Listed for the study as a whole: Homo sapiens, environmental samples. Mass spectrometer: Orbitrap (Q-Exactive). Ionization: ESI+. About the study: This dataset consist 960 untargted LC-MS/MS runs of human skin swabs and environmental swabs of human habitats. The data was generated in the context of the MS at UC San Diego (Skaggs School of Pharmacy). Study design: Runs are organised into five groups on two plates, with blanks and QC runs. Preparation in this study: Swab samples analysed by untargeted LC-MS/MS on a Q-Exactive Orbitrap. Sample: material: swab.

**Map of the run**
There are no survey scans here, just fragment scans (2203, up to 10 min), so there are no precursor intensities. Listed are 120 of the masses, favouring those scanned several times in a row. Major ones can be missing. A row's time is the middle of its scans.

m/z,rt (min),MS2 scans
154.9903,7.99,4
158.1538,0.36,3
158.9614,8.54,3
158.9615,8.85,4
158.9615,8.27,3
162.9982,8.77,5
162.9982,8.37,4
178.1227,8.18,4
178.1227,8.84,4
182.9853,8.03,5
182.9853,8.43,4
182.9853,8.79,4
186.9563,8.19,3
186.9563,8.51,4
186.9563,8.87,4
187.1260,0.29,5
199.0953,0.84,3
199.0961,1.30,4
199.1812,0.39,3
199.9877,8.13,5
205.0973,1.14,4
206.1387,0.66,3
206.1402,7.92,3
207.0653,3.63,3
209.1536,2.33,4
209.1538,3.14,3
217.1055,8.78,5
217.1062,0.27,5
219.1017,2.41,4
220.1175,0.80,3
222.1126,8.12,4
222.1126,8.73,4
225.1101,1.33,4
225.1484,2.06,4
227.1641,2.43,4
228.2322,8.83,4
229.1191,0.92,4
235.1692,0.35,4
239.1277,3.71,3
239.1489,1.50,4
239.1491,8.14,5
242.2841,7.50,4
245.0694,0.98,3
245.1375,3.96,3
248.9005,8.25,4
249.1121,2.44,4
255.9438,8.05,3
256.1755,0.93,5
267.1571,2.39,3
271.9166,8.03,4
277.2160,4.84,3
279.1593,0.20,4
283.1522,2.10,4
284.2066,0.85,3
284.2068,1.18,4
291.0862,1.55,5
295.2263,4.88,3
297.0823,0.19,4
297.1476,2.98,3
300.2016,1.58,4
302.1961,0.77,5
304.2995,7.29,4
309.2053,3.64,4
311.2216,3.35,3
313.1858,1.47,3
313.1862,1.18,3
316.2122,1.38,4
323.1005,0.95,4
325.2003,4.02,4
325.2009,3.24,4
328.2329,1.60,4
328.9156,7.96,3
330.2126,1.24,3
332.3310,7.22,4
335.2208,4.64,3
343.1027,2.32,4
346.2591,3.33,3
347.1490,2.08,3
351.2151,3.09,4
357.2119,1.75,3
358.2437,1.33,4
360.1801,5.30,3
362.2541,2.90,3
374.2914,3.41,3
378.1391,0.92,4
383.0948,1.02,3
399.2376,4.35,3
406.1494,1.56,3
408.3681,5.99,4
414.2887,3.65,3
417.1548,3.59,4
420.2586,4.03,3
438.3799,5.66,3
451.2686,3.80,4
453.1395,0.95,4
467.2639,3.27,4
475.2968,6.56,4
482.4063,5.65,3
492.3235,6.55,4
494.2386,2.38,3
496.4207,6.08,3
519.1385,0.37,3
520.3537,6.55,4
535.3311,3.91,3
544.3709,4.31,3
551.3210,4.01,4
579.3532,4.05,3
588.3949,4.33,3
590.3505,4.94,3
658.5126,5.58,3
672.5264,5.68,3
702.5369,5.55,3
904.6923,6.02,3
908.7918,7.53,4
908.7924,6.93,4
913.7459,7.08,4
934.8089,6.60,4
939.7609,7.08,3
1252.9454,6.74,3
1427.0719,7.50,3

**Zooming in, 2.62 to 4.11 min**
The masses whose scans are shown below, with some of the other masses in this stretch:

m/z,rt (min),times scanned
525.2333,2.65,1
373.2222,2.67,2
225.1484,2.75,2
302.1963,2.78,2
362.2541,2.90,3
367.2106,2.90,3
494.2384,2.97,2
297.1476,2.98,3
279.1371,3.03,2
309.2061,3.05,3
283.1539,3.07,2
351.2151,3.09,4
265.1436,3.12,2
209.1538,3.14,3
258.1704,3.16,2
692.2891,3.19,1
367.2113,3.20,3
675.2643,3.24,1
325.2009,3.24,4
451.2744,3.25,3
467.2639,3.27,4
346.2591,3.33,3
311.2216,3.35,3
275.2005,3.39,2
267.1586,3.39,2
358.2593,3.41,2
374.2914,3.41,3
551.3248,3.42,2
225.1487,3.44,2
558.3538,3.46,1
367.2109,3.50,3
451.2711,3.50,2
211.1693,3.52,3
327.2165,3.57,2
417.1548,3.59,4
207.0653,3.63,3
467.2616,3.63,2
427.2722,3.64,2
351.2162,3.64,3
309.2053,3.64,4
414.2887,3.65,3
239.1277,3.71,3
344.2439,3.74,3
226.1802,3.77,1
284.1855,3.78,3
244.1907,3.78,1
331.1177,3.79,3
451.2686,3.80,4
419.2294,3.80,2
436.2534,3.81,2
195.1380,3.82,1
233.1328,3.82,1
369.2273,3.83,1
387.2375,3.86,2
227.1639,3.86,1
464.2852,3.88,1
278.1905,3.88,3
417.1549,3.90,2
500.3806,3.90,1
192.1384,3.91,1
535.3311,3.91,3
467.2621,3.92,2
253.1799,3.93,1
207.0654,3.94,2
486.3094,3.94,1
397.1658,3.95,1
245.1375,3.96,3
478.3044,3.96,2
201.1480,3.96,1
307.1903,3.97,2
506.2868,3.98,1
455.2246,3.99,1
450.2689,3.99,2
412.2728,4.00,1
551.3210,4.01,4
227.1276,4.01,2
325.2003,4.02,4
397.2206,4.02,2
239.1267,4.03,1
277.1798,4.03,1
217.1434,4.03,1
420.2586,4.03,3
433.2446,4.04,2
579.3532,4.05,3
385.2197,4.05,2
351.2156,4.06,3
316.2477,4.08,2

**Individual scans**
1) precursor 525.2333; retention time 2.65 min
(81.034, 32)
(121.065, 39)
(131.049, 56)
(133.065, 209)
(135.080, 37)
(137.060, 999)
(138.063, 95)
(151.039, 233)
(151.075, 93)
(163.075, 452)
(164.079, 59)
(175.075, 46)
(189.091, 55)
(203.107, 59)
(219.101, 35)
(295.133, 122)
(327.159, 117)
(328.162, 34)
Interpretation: Tentatively Secoisolariciresinol monoglucoside, COc1cc(CC(CO)C(COC2OC(CO)C(O)C(O)C2O)Cc2ccc(O)c(OC)c2)ccc1O or a related isomer (C26H36O11, [M+H]+).
Candidates for C26H36O11 [M+H]+, with the chance of each:
  Secoisolariciresinol monoglucoside, COc1cc(CC(CO)C(COC2OC(CO)C(O)C(O)C2O)Cc2ccc(O)c(OC)c2)ccc1O (27%)
  none of these (73%)
Peak formulas, by exact mass:
  327.159 = C20H23O4+
  203.107 = C13H15O2+
  189.091 = C12H13O2+
  175.075 = C11H11O2+
  163.075 = C10H11O2+
  151.075 = C9H11O2+
  151.039 = C8H7O3+
  137.060 = C8H9O2+
  133.065 = C9H9O+
  131.049 = C9H7O+

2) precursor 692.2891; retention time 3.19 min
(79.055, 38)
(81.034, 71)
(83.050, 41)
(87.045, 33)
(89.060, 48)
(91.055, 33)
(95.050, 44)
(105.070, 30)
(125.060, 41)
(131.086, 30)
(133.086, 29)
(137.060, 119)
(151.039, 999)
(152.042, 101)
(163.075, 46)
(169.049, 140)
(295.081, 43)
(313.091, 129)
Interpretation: Tentatively COc1cc(CC(CO)C(CO)Cc2ccc(OC3OC(COC(=O)c4ccc(O)c(OC)c4)C(O)C(O)C3O)c(OC)c2)ccc1O or a related isomer (C34H42O14, [M+NH4]+).
Candidates for C34H42O14 [M+NH4]+, with the chance of each:
  COc1cc(CC(CO)C(CO)Cc2ccc(OC3OC(COC(=O)c4ccc(O)c(OC)c4)C(O)C(O)C3O)c(OC)c2)ccc1O (34%)
  none of these (66%)
Peak formulas, by exact mass:
  313.091 = C14H17O8+
  295.081 = C14H15O7+
  169.049 = C8H9O4+
  163.075 = C10H11O2+
  151.039 = C8H7O3+
  137.060 = C8H9O2+
  125.060 = C7H9O2+
  95.050 = C6H7O+
  89.060 = C4H9O2+
  83.050 = C5H7O+
  81.034 = C5H5O+

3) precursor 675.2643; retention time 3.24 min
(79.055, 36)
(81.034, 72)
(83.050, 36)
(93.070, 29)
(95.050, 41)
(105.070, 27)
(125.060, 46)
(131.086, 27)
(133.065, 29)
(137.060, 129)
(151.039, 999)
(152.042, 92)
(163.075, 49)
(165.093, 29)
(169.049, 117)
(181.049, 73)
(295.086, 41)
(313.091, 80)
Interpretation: Appears at about the same time as scan 2, and the two masses fit one molecule, C34H42O14, as [M+NH4]+ there and [M+H]+ here. Tentatively COc1cc(CC(CO)C(CO)Cc2ccc(OC3OC(COC(=O)c4ccc(O)c(OC)c4)C(O)C(O)C3O)c(OC)c2)ccc1O or a related isomer (C34H42O14, [M+H]+).
Candidates for C34H42O14 [M+H]+, with the chance of each:
  COc1cc(CC(CO)C(CO)Cc2ccc(OC3OC(COC(=O)c4ccc(O)c(OC)c4)C(O)C(O)C3O)c(OC)c2)ccc1O (41%)
  none of these (59%)
Peak formulas, by exact mass:
  313.091 = C14H17O8+
  181.049 = C9H9O4+
  169.049 = C8H9O4+
  163.075 = C10H11O2+
  151.039 = C8H7O3+
  137.060 = C8H9O2+
  125.060 = C7H9O2+
  95.050 = C6H7O+
  81.034 = C5H5O+

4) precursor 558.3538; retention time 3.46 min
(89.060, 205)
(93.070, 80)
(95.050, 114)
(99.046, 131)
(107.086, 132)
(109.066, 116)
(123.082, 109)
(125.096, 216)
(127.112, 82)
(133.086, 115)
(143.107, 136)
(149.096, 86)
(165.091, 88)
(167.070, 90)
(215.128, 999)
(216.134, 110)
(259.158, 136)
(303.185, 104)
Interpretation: Fragments with one fitting formula: 149.096 C10H13O+, 143.107 C8H15O2+, 133.086 C6H13O3+, 127.112 C8H15O+, 107.086 C8H11+, 95.050 C6H7O+, 93.070 C7H9+, 89.060 C4H9O2+. Commonly read as 89.060 (polyethylene glycol unit), though other structures fit. Formula: undetermined. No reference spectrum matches.

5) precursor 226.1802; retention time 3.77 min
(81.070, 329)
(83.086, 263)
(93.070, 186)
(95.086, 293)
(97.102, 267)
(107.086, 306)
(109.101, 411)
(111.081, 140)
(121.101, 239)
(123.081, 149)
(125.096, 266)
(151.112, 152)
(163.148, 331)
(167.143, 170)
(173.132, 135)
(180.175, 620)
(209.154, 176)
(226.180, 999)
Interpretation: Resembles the [M+H-H2O]+ spectrum of Brassylic acid (O=C(O)CCCCCCCCCCCC(=O)O, m/z 227.1642); the precursor differs by +HN -O. That gives C13H24NO2+. The scaffold is a hypothesis.
Peak formulas, by exact mass:
  226.180 = C13H24NO2+ precursor
  209.154 = C13H21O2+
  180.175 = C12H22N+
  173.132 = C13H17+
  163.148 = C12H19+
  121.101 = C9H13+
  111.081 = C7H11O+
  109.101 = C8H13+
  107.086 = C8H11+
  97.102 = C7H13+
  95.086 = C7H11+
  93.070 = C7H9+
  83.086 = C6H11+
  81.070 = C6H9+

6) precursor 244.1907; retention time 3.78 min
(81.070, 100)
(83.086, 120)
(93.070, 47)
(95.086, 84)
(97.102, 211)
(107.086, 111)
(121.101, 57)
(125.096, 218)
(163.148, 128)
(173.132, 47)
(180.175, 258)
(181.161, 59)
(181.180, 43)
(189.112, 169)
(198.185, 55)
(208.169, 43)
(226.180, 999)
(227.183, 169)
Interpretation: C13H26NO3+; most likely C13H25NO3 as [M+H]+. No structure assigned.
Candidates for C13H25NO3 [M+H]+, with the chance of each:
  13-amino-13-oxotridecanoic acid, NC(=O)CCCCCCCCCCCC(=O)O (in silico) (21%)
  none of these (79%)
Peak formulas, by exact mass:
  226.180 = C13H24NO2+
  208.169 = C13H22NO+
  198.185 = C12H24NO+
  180.175 = C12H22N+
  173.132 = C13H17+
  163.148 = C12H19+
  121.101 = C9H13+
  107.086 = C8H11+
  97.102 = C7H13+
  95.086 = C7H11+
  93.070 = C7H9+
  83.086 = C6H11+
  81.070 = C6H9+

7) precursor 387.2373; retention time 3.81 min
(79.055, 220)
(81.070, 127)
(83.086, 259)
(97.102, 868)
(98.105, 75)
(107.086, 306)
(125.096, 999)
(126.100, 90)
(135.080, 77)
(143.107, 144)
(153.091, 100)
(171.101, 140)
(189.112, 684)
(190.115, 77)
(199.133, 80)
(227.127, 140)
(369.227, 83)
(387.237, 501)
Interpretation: The ion is C20H35O7+.
Peak formulas, by exact mass:
  387.237 = C20H35O7+ precursor
  369.227 = C20H33O6+
  227.127 = C12H19O4+
  199.133 = C11H19O3+
  189.112 = C9H17O4+
  171.101 = C9H15O3+
  153.091 = C9H13O2+
  143.107 = C8H15O2+
  135.080 = C9H11O+
  107.086 = C8H11+
  97.102 = C7H13+
  83.086 = C6H11+
  81.070 = C6H9+
  79.055 = C6H7+

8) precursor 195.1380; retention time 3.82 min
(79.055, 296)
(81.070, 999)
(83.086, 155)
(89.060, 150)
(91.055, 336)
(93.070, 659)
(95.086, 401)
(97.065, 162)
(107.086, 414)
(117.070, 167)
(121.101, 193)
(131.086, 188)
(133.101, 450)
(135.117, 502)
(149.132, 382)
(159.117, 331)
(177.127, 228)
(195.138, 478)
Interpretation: The ion is C12H19O2+.
Peak formulas, by exact mass:
  195.138 = C12H19O2+ precursor
  177.127 = C12H17O+
  159.117 = C12H15+
  149.132 = C11H17+
  135.117 = C10H15+
  133.101 = C10H13+
  131.086 = C10H11+
  121.101 = C9H13+
  117.070 = C9H9+
  107.086 = C8H11+
  97.065 = C6H9O+
  95.086 = C7H11+
  93.070 = C7H9+
  91.055 = C7H7+
  83.086 = C6H11+
  81.070 = C6H9+
  79.055 = C6H7+

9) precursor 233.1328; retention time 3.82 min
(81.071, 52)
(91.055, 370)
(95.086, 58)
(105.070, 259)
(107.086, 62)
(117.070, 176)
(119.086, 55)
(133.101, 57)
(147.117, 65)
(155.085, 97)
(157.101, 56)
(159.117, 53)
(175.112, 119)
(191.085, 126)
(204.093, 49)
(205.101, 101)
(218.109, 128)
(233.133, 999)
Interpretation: Best ion formula, uncertain: C18H17+.
Peak formulas, by exact mass:
  233.133 = C18H17+ precursor
  218.109 = C17H14+•
  205.101 = C16H13+
  204.093 = C16H12+•
  191.085 = C15H11+
  157.101 = C12H13+
  155.085 = C12H11+
  133.101 = C10H13+
  119.086 = C9H11+
  117.070 = C9H9+
  107.086 = C8H11+
  105.070 = C8H9+
  95.086 = C7H11+
  91.055 = C7H7+
  81.071 = C6H9+

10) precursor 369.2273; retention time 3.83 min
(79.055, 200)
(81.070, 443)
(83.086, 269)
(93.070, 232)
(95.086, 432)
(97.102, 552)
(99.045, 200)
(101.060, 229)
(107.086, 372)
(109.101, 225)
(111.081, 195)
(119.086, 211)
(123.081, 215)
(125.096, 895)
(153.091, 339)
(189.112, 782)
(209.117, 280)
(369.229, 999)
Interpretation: The ion is C20H33O6+.
Peak formulas, by exact mass:
  369.229 = C20H33O6+ precursor
  209.117 = C12H17O3+
  189.112 = C9H17O4+
  153.091 = C9H13O2+
  119.086 = C9H11+
  111.081 = C7H11O+
  109.101 = C8H13+
  107.086 = C8H11+
  101.060 = C5H9O2+
  99.045 = C5H7O2+
  97.102 = C7H13+
  95.086 = C7H11+
  93.070 = C7H9+
  83.086 = C6H11+
  81.070 = C6H9+
  79.055 = C6H7+

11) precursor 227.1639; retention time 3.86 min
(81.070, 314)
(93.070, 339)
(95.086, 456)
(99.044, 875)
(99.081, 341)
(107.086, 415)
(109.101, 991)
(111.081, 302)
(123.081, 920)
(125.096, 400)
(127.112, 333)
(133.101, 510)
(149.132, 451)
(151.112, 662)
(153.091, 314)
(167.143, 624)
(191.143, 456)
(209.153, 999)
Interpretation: C13H23O3+; most likely C13H22O3 as [M+H]+. No structure assigned.
Candidates for C13H22O3 [M+H]+, with the chance of each:
  6,6-dimethyl-2,5,10-undecanetrione, CC(=O)CCCC(C)(C)C(=O)CCC(C)=O (19%)
  none of these (81%)
Peak formulas, by exact mass:
  209.153 = C13H21O2+
  191.143 = C13H19O+
  167.143 = C11H19O+
  153.091 = C9H13O2+
  151.112 = C10H15O+
  149.132 = C11H17+
  133.101 = C10H13+
  127.112 = C8H15O+
  111.081 = C7H11O+
  109.101 = C8H13+
  107.086 = C8H11+
  99.081 = C6H11O+
  99.044 = C5H7O2+
  95.086 = C7H11+
  93.070 = C7H9+
  81.070 = C6H9+

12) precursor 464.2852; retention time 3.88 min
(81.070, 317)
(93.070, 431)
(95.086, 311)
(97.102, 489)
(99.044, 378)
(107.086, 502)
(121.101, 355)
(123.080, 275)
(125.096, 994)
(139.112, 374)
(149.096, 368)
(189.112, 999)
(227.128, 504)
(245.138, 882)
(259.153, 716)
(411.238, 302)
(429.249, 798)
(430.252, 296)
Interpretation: The ion is C22H42NO9+.
Peak formulas, by exact mass:
  429.249 = C22H37O8+
  411.238 = C22H35O7+
  259.153 = C13H23O5+
  245.138 = C12H21O5+
  227.128 = C12H19O4+
  189.112 = C9H17O4+
  149.096 = C10H13O+
  139.112 = C9H15O+
  121.101 = C9H13+
  107.086 = C8H11+
  99.044 = C5H7O2+
  97.102 = C7H13+
  95.086 = C7H11+
  93.070 = C7H9+
  81.070 = C6H9+

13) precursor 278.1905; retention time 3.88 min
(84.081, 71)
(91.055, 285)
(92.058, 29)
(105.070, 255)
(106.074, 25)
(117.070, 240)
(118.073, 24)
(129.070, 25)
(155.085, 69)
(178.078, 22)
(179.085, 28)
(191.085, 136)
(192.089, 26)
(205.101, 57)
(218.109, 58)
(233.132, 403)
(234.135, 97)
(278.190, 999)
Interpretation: The ion is C20H24N+. Class: Dibenzocycloheptenes.
Peak formulas, by exact mass:
  278.190 = C20H24N+ precursor
  233.132 = C18H17+
  218.109 = C17H14+•
  205.101 = C16H13+
  191.085 = C15H11+
  179.085 = C14H11+
  155.085 = C12H11+
  129.070 = C10H9+
  117.070 = C9H9+
  105.070 = C8H9+
  91.055 = C7H7+
  84.081 = C5H10N+

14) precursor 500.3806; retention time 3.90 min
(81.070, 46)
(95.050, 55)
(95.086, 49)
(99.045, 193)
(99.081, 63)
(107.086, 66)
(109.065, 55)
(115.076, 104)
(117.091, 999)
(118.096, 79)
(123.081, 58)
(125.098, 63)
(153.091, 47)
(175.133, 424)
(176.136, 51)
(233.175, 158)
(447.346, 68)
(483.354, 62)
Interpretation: Tentatively PPG (8), CC(O)COC(C)COC(C)COC(C)COC(C)COC(C)COC(C)COC(C)CO or a related isomer (C24H50O9, [M+NH4]+).
Candidates for C24H50O9 [M+NH4]+, with the chance of each:
  PPG (8), CC(O)COC(C)COC(C)COC(C)COC(C)COC(C)COC(C)COC(C)CO (22%)
  CC(O)COC(C)COC(C)COC(C)COCC(C)OCC(C)OCC(C)OCC(C)O (4%)
  OCCCOCCCOCCCOCCCOCCCOCCCOCCCOCCCO (3%)
  none of these (71%)
Peak formulas, by exact mass:
  483.354 = C24H51O9+
  233.175 = C12H25O4+
  175.133 = C9H19O3+
  153.091 = C9H13O2+
  117.091 = C6H13O2+
  115.076 = C6H11O2+
  109.065 = C7H9O+
  107.086 = C8H11+
  99.081 = C6H11O+
  99.045 = C5H7O2+
  95.086 = C7H11+
  95.050 = C6H7O+
  81.070 = C6H9+

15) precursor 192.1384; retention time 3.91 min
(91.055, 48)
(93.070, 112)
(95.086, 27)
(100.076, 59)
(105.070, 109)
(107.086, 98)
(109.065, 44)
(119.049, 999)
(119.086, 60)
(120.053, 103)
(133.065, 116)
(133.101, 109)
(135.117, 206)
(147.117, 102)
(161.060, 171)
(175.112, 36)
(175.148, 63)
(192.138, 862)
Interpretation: The ion is C12H18NO+.
Peak formulas, by exact mass:
  192.138 = C12H18NO+ precursor
  147.117 = C11H15+
  135.117 = C10H15+
  133.101 = C10H13+
  133.065 = C9H9O+
  119.086 = C9H11+
  119.049 = C8H7O+
  109.065 = C7H9O+
  107.086 = C8H11+
  105.070 = C8H9+
  100.076 = C5H10NO+
  93.070 = C7H9+
  91.055 = C7H7+

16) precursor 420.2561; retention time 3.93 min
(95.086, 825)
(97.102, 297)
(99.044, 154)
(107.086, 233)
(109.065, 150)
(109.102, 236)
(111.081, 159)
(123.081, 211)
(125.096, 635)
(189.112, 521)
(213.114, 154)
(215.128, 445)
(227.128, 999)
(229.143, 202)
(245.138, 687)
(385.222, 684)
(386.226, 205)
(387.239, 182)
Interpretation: Fragments with one fitting formula: 111.081 C7H11O+, 109.102 C8H13+, 109.065 C7H9O+, 107.086 C8H11+, 99.044 C5H7O2+, 97.102 C7H13+, 95.086 C7H11+. Formula: undetermined. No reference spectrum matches.

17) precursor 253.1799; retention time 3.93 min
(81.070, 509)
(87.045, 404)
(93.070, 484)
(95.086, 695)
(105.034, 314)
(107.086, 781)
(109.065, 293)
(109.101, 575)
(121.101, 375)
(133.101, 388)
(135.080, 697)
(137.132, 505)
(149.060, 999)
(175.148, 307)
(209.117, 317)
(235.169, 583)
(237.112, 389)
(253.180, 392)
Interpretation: C15H25O3+; most likely C15H24O3 as [M+H]+. No structure assigned.
Peak formulas, by exact mass:
  253.180 = C15H25O3+ precursor
  235.169 = C15H23O2+
  209.117 = C12H17O3+
  175.148 = C13H19+
  137.132 = C10H17+
  135.080 = C9H11O+
  133.101 = C10H13+
  121.101 = C9H13+
  109.101 = C8H13+
  109.065 = C7H9O+
  107.086 = C8H11+
  105.034 = C7H5O+
  95.086 = C7H11+
  93.070 = C7H9+
  87.045 = C4H7O2+
  81.070 = C6H9+

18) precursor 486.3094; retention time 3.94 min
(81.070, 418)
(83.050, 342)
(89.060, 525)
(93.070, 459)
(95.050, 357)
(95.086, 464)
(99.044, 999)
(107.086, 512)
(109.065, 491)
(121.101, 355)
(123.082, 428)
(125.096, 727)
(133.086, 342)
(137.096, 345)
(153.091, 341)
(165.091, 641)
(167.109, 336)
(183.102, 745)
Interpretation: Fragments with one fitting formula: 137.096 C9H13O+, 133.086 C6H13O3+, 121.101 C9H13+, 109.065 C7H9O+, 107.086 C8H11+, 99.044 C5H7O2+, 95.086 C7H11+, 95.050 C6H7O+, 93.070 C7H9+, 89.060 C4H9O2+, 83.050 C5H7O+, 81.070 C6H9+. Commonly read as 133.086 (polyethylene glycol unit), 89.060 (polyethylene glycol unit), though other structures fit. Formula: undetermined. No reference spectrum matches.

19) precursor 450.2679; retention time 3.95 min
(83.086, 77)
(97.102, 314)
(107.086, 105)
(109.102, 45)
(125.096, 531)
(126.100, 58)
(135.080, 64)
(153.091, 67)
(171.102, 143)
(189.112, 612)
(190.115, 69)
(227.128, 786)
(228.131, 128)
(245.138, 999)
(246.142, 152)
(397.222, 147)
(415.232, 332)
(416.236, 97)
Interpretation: Best ion formula, uncertain: C21H40NO9+.
Peak formulas, by exact mass:
  415.232 = C21H35O8+
  397.222 = C21H33O7+
  245.138 = C12H21O5+
  227.128 = C12H19O4+
  189.112 = C9H17O4+
  171.102 = C9H15O3+
  153.091 = C9H13O2+
  135.080 = C9H11O+
  109.102 = C8H13+
  107.086 = C8H11+
  97.102 = C7H13+
  83.086 = C6H11+

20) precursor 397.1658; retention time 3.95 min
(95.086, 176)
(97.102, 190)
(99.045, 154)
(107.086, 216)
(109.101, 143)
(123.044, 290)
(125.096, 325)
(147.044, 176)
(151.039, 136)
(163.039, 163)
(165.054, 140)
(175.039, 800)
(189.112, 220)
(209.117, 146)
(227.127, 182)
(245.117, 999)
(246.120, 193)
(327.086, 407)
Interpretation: Fragments with one fitting formula: 123.044 C7H7O2+, 109.101 C8H13+, 107.086 C8H11+, 99.045 C5H7O2+, 97.102 C7H13+, 95.086 C7H11+. Tentative formulas, best first: C23H25O6+, score 0.37. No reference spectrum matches.

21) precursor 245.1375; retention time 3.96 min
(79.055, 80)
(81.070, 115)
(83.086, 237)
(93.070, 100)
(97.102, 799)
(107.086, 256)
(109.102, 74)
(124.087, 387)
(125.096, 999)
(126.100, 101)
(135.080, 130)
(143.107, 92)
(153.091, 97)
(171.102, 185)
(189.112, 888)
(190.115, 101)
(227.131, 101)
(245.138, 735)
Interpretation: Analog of Diethyl 2-methyl-3-oxosuccinate (CCOC(=O)C(=O)C(C)C(=O)OCC); mass difference +42.0470, +C3H6. Formula C12H20O5, [M+H]+. The link is tentative.
Peak formulas, by exact mass:
  245.138 = C12H21O5+ precursor
  189.112 = C9H17O4+
  171.102 = C9H15O3+
  153.091 = C9H13O2+
  135.080 = C9H11O+
  109.102 = C8H13+
  107.086 = C8H11+
  97.102 = C7H13+
  93.070 = C7H9+
  83.086 = C6H11+
  81.070 = C6H9+
  79.055 = C6H7+

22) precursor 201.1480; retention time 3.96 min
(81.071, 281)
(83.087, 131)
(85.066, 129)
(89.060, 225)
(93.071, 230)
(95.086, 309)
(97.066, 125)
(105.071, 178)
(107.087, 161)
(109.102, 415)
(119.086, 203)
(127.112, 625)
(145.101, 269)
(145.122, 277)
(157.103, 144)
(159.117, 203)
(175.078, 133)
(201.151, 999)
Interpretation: Fragments with one fitting formula: 127.112 C8H15O+, 109.102 C8H13+, 95.086 C7H11+, 89.060 C4H9O2+, 81.071 C6H9+. Commonly read as 89.060 (polyethylene glycol unit), though other structures fit. Tentative formulas, best first: C11H21O3+, score 0.44. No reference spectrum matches.

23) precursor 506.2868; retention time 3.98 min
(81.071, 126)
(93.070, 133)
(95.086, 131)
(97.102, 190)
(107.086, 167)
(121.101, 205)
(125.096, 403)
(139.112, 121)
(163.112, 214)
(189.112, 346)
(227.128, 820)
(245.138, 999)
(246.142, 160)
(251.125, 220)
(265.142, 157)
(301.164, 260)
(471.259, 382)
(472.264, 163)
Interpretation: Fragments with one fitting formula: 163.112 C11H15O+, 139.112 C9H15O+, 121.101 C9H13+, 107.086 C8H11+, 97.102 C7H13+, 95.086 C7H11+, 93.070 C7H9+, 81.071 C6H9+. Formula: undetermined. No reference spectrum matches.

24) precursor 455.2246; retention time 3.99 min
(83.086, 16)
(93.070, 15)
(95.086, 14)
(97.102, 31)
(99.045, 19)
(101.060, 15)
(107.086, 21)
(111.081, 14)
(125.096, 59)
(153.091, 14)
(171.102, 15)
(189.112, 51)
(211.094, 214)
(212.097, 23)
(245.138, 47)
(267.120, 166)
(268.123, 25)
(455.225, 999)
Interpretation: Best ion formula, uncertain: C21H36NaO9+.
Peak formulas, by exact mass:
  455.225 = C21H36NaO9+ precursor
  267.120 = C12H20NaO5+
  245.138 = C12H21O5+
  211.094 = C9H16NaO4+
  189.112 = C9H17O4+
  171.102 = C9H15O3+
  153.091 = C9H13O2+
  111.081 = C7H11O+
  107.086 = C8H11+
  101.060 = C5H9O2+
  99.045 = C5H7O2+
  97.102 = C7H13+
  95.086 = C7H11+
  93.070 = C7H9+
  83.086 = C6H11+

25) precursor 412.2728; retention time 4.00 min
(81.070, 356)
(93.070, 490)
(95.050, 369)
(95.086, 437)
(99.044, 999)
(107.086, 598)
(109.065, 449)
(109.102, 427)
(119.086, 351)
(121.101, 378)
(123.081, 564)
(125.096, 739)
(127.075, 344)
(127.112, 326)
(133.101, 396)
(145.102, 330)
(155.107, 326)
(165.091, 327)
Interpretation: Fragments with one fitting formula: 155.107 C9H15O2+, 145.102 C11H13+, 133.101 C10H13+, 127.112 C8H15O+, 127.075 C7H11O2+, 121.101 C9H13+, 119.086 C9H11+, 109.102 C8H13+, 109.065 C7H9O+, 107.086 C8H11+, 99.044 C5H7O2+, 95.086 C7H11+, 95.050 C6H7O+, 93.070 C7H9+, 81.070 C6H9+. Tentative formulas, best first: C19H42NO6S+, score 0.13. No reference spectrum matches.

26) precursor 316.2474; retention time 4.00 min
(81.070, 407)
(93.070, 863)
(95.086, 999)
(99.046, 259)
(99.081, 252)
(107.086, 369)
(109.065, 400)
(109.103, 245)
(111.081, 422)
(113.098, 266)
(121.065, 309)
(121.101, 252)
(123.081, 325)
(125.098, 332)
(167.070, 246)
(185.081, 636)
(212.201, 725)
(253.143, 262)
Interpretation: Best ion formula, uncertain: C17H34NO4+.
Peak formulas, by exact mass:
  212.201 = C13H26NO+
  167.070 = C9H11O3+
  121.101 = C9H13+
  121.065 = C8H9O+
  111.081 = C7H11O+
  109.065 = C7H9O+
  107.086 = C8H11+
  99.081 = C6H11O+
  95.086 = C7H11+
  93.070 = C7H9+
  81.070 = C6H9+

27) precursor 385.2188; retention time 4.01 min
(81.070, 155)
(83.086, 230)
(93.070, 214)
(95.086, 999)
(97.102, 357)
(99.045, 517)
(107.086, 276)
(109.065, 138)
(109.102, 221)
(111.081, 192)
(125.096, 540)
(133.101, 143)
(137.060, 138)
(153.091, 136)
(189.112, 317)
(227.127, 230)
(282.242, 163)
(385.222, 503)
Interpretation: Best ion formula, uncertain: C18H34NaO7+. This ion alone may not settle the call.
Peak formulas, by exact mass:
  385.222 = C18H34NaO7+ precursor
  227.127 = C12H19O4+
  189.112 = C9H17O4+
  153.091 = C9H13O2+
  137.060 = C8H9O2+
  133.101 = C10H13+
  111.081 = C7H11O+
  109.102 = C8H13+
  109.065 = C7H9O+
  107.086 = C8H11+
  99.045 = C5H7O2+
  97.102 = C7H13+
  95.086 = C7H11+
  93.070 = C7H9+
  83.086 = C6H11+
  81.070 = C6H9+

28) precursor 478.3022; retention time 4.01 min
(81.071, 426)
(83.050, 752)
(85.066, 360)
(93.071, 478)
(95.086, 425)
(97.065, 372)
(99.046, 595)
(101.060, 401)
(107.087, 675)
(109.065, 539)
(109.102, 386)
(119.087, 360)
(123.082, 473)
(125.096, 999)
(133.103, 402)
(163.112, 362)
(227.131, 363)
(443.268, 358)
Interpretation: Fragments with one fitting formula: 163.112 C11H15O+, 109.102 C8H13+, 109.065 C7H9O+, 101.060 C5H9O2+, 97.065 C6H9O+, 95.086 C7H11+, 83.050 C5H7O+, 81.071 C6H9+. Formula: undetermined. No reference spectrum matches.

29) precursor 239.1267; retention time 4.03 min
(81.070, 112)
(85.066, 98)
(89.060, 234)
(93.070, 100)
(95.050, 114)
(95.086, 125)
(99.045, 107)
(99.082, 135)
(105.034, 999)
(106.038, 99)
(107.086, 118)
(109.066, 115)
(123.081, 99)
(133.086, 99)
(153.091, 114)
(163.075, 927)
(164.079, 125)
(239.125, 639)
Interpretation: Tentative formulas, best first: C13H19O4+, score 0.82. The first would be C13H18O4 as [M+H]+. If C13H19O4+: fragments: 163.075 C10H11O2+, 153.091 C9H13O2+, 133.086 C6H13O3+, 107.086 C8H11+, 105.034 C7H5O+, 99.045 C5H7O2+, 95.086 C7H11+, 95.050 C6H7O+, 93.070 C7H9+, 89.060 C4H9O2+, 81.070 C6H9+. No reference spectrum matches.

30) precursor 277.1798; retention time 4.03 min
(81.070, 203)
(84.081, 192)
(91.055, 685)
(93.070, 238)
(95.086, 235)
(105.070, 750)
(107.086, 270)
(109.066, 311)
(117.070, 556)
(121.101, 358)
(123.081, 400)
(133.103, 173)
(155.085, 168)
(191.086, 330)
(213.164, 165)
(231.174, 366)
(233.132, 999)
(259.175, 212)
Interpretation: Losses from the precursor: CH2O2 to 231.174, CH2O2 + H2O to 213.164. Fragments with one fitting formula: 121.101 C9H13+, 117.070 C9H9+, 107.086 C8H11+, 105.070 C8H9+, 95.086 C7H11+, 93.070 C7H9+, 91.055 C7H7+, 84.081 C5H10N+, 81.070 C6H9+. Commonly read as 91.055 (benzyl or tropylium), 84.081 (lysine or pipecolate immonium), though other structures fit. Formula: undetermined. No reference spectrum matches.

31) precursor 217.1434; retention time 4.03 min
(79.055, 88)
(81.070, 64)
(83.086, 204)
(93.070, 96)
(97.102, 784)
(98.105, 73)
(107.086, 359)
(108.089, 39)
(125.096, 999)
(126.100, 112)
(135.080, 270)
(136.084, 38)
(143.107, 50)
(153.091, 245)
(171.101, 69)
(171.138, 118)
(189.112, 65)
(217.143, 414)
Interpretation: Tentatively azelaic acid monoethyl ester, CCOC(=O)CCCCCCCC(=O)O (C11H20O4, [M+H]+).
Candidates for C11H20O4 [M+H]+, with the chance of each:
  azelaic acid monoethyl ester, CCOC(=O)CCCCCCCC(=O)O (55%)
  Undecanedioic acid, O=C(O)CCCCCCCCCC(=O)O (3%)
  none of these (42%)
Peak formulas, by exact mass:
  217.143 = C11H21O4+ precursor
  189.112 = C9H17O4+
  171.138 = C10H19O2+
  171.101 = C9H15O3+
  153.091 = C9H13O2+
  143.107 = C8H15O2+
  135.080 = C9H11O+
  107.086 = C8H11+
  97.102 = C7H13+
  93.070 = C7H9+
  83.086 = C6H11+
  81.070 = C6H9+
  79.055 = C6H7+

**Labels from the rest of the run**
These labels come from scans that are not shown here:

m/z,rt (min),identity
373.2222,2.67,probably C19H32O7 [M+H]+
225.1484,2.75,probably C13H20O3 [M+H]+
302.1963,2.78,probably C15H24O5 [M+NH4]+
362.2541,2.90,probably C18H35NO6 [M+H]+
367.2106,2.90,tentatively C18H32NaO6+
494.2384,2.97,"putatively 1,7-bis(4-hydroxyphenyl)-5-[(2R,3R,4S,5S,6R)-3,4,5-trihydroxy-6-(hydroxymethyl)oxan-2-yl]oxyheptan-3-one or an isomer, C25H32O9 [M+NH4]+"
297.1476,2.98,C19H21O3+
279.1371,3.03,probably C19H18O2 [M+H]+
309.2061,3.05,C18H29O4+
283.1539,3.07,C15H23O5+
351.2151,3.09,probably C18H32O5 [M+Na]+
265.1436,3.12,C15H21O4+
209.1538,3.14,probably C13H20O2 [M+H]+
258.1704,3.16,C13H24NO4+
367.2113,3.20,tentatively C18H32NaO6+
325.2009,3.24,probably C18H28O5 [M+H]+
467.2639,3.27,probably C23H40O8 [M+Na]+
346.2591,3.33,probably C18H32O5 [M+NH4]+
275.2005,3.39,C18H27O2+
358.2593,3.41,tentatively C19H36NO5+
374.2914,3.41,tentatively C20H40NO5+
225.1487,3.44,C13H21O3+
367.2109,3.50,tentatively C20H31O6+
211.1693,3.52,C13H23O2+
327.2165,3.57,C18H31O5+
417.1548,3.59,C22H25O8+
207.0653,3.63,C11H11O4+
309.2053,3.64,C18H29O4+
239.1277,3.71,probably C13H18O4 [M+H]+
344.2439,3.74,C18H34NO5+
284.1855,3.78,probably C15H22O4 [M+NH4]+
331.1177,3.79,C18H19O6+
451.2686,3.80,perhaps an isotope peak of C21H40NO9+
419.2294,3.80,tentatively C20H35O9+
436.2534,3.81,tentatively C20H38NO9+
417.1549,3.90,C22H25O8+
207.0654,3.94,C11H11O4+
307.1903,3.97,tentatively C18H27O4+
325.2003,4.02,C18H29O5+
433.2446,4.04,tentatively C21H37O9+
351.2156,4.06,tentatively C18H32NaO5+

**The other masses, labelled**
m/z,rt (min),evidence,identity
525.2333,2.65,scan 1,"tentatively Secoisolariciresinol monoglucoside or an isomer, C26H36O11 [M+H]+"
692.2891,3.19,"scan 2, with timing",probably [M+NH4]+ of the molecule that gives 675.2643 (C34H42O14)
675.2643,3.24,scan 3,"tentatively COc1cc(CC(CO)C(CO)Cc2ccc(OC3OC(COC(=O)c4ccc(O)c(OC)c4)C(O)C(O)C3O)c(OC)c2)ccc1O or an isomer, C34H42O14 [M+H]+"
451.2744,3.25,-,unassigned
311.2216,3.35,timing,probably [M+H-H2O]+ of the molecule that gives 346.2591 (C18H32O5)
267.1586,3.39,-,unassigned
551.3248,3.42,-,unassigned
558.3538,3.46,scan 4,unassigned
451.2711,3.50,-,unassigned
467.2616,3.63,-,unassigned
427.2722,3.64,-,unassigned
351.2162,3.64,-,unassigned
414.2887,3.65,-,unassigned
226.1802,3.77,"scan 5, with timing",probably [M+H-H2O]+ of the molecule that gives 244.1907 (C13H25NO3)
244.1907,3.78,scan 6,probably C13H25NO3 [M+H]+
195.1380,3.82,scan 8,C12H19O2+
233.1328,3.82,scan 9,tentatively C18H17+
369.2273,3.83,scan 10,C20H33O6+
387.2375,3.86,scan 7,C20H35O7+
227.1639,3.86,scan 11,probably C13H22O3 [M+H]+
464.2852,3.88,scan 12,C22H42NO9+
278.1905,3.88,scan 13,C20H24N+
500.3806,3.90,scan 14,"tentatively PPG (8) or an isomer, C24H50O9 [M+NH4]+, usually a lab contaminant"
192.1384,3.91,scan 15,C12H18NO+
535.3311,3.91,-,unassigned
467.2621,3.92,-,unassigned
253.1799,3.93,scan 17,probably C15H24O3 [M+H]+
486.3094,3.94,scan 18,unassigned
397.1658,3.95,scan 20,unassigned
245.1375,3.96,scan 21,probably C12H20O5 [M+H]+
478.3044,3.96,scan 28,unassigned
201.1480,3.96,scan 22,unassigned
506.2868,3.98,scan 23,unassigned
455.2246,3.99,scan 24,tentatively C21H36NaO9+
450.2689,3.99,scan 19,tentatively C21H40NO9+
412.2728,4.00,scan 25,unassigned
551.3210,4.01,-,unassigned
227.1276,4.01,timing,probably [M+H-H2O]+ of the molecule that gives 245.1375 (C12H20O5)
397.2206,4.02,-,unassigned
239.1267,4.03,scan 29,unassigned
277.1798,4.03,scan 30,unassigned
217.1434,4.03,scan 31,"tentatively azelaic acid monoethyl ester, C11H20O4 [M+H]+"
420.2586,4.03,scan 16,unassigned
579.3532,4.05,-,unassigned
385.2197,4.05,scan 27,tentatively C18H34NaO7+
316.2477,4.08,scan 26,tentatively C17H34NO4+

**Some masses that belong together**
- At 3.24 min, 2 masses probably come from one molecule, tentatively COc1cc(CC(CO)C(CO)Cc2ccc(OC3OC(COC(=O)c4ccc(O)c(OC)c4)C(O)C(O)C3O)c(OC)c2)ccc1O or an isomer (C34H42O14): 675.2643 [M+H]+ and 692.2891 [M+NH4]+.
- At 3.33 min, 2 masses probably come from one molecule, C18H32O5: 346.2591 [M+NH4]+ and 311.2216 [M+H-H2O]+.
- At 3.78 min, 2 masses probably come from one molecule, C13H25NO3: 244.1907 [M+H]+ and 226.1802 [M+H-H2O]+.
- At 3.96 min, 2 masses probably come from one molecule, C12H20O5: 245.1375 [M+H]+ and 227.1276 [M+H-H2O]+.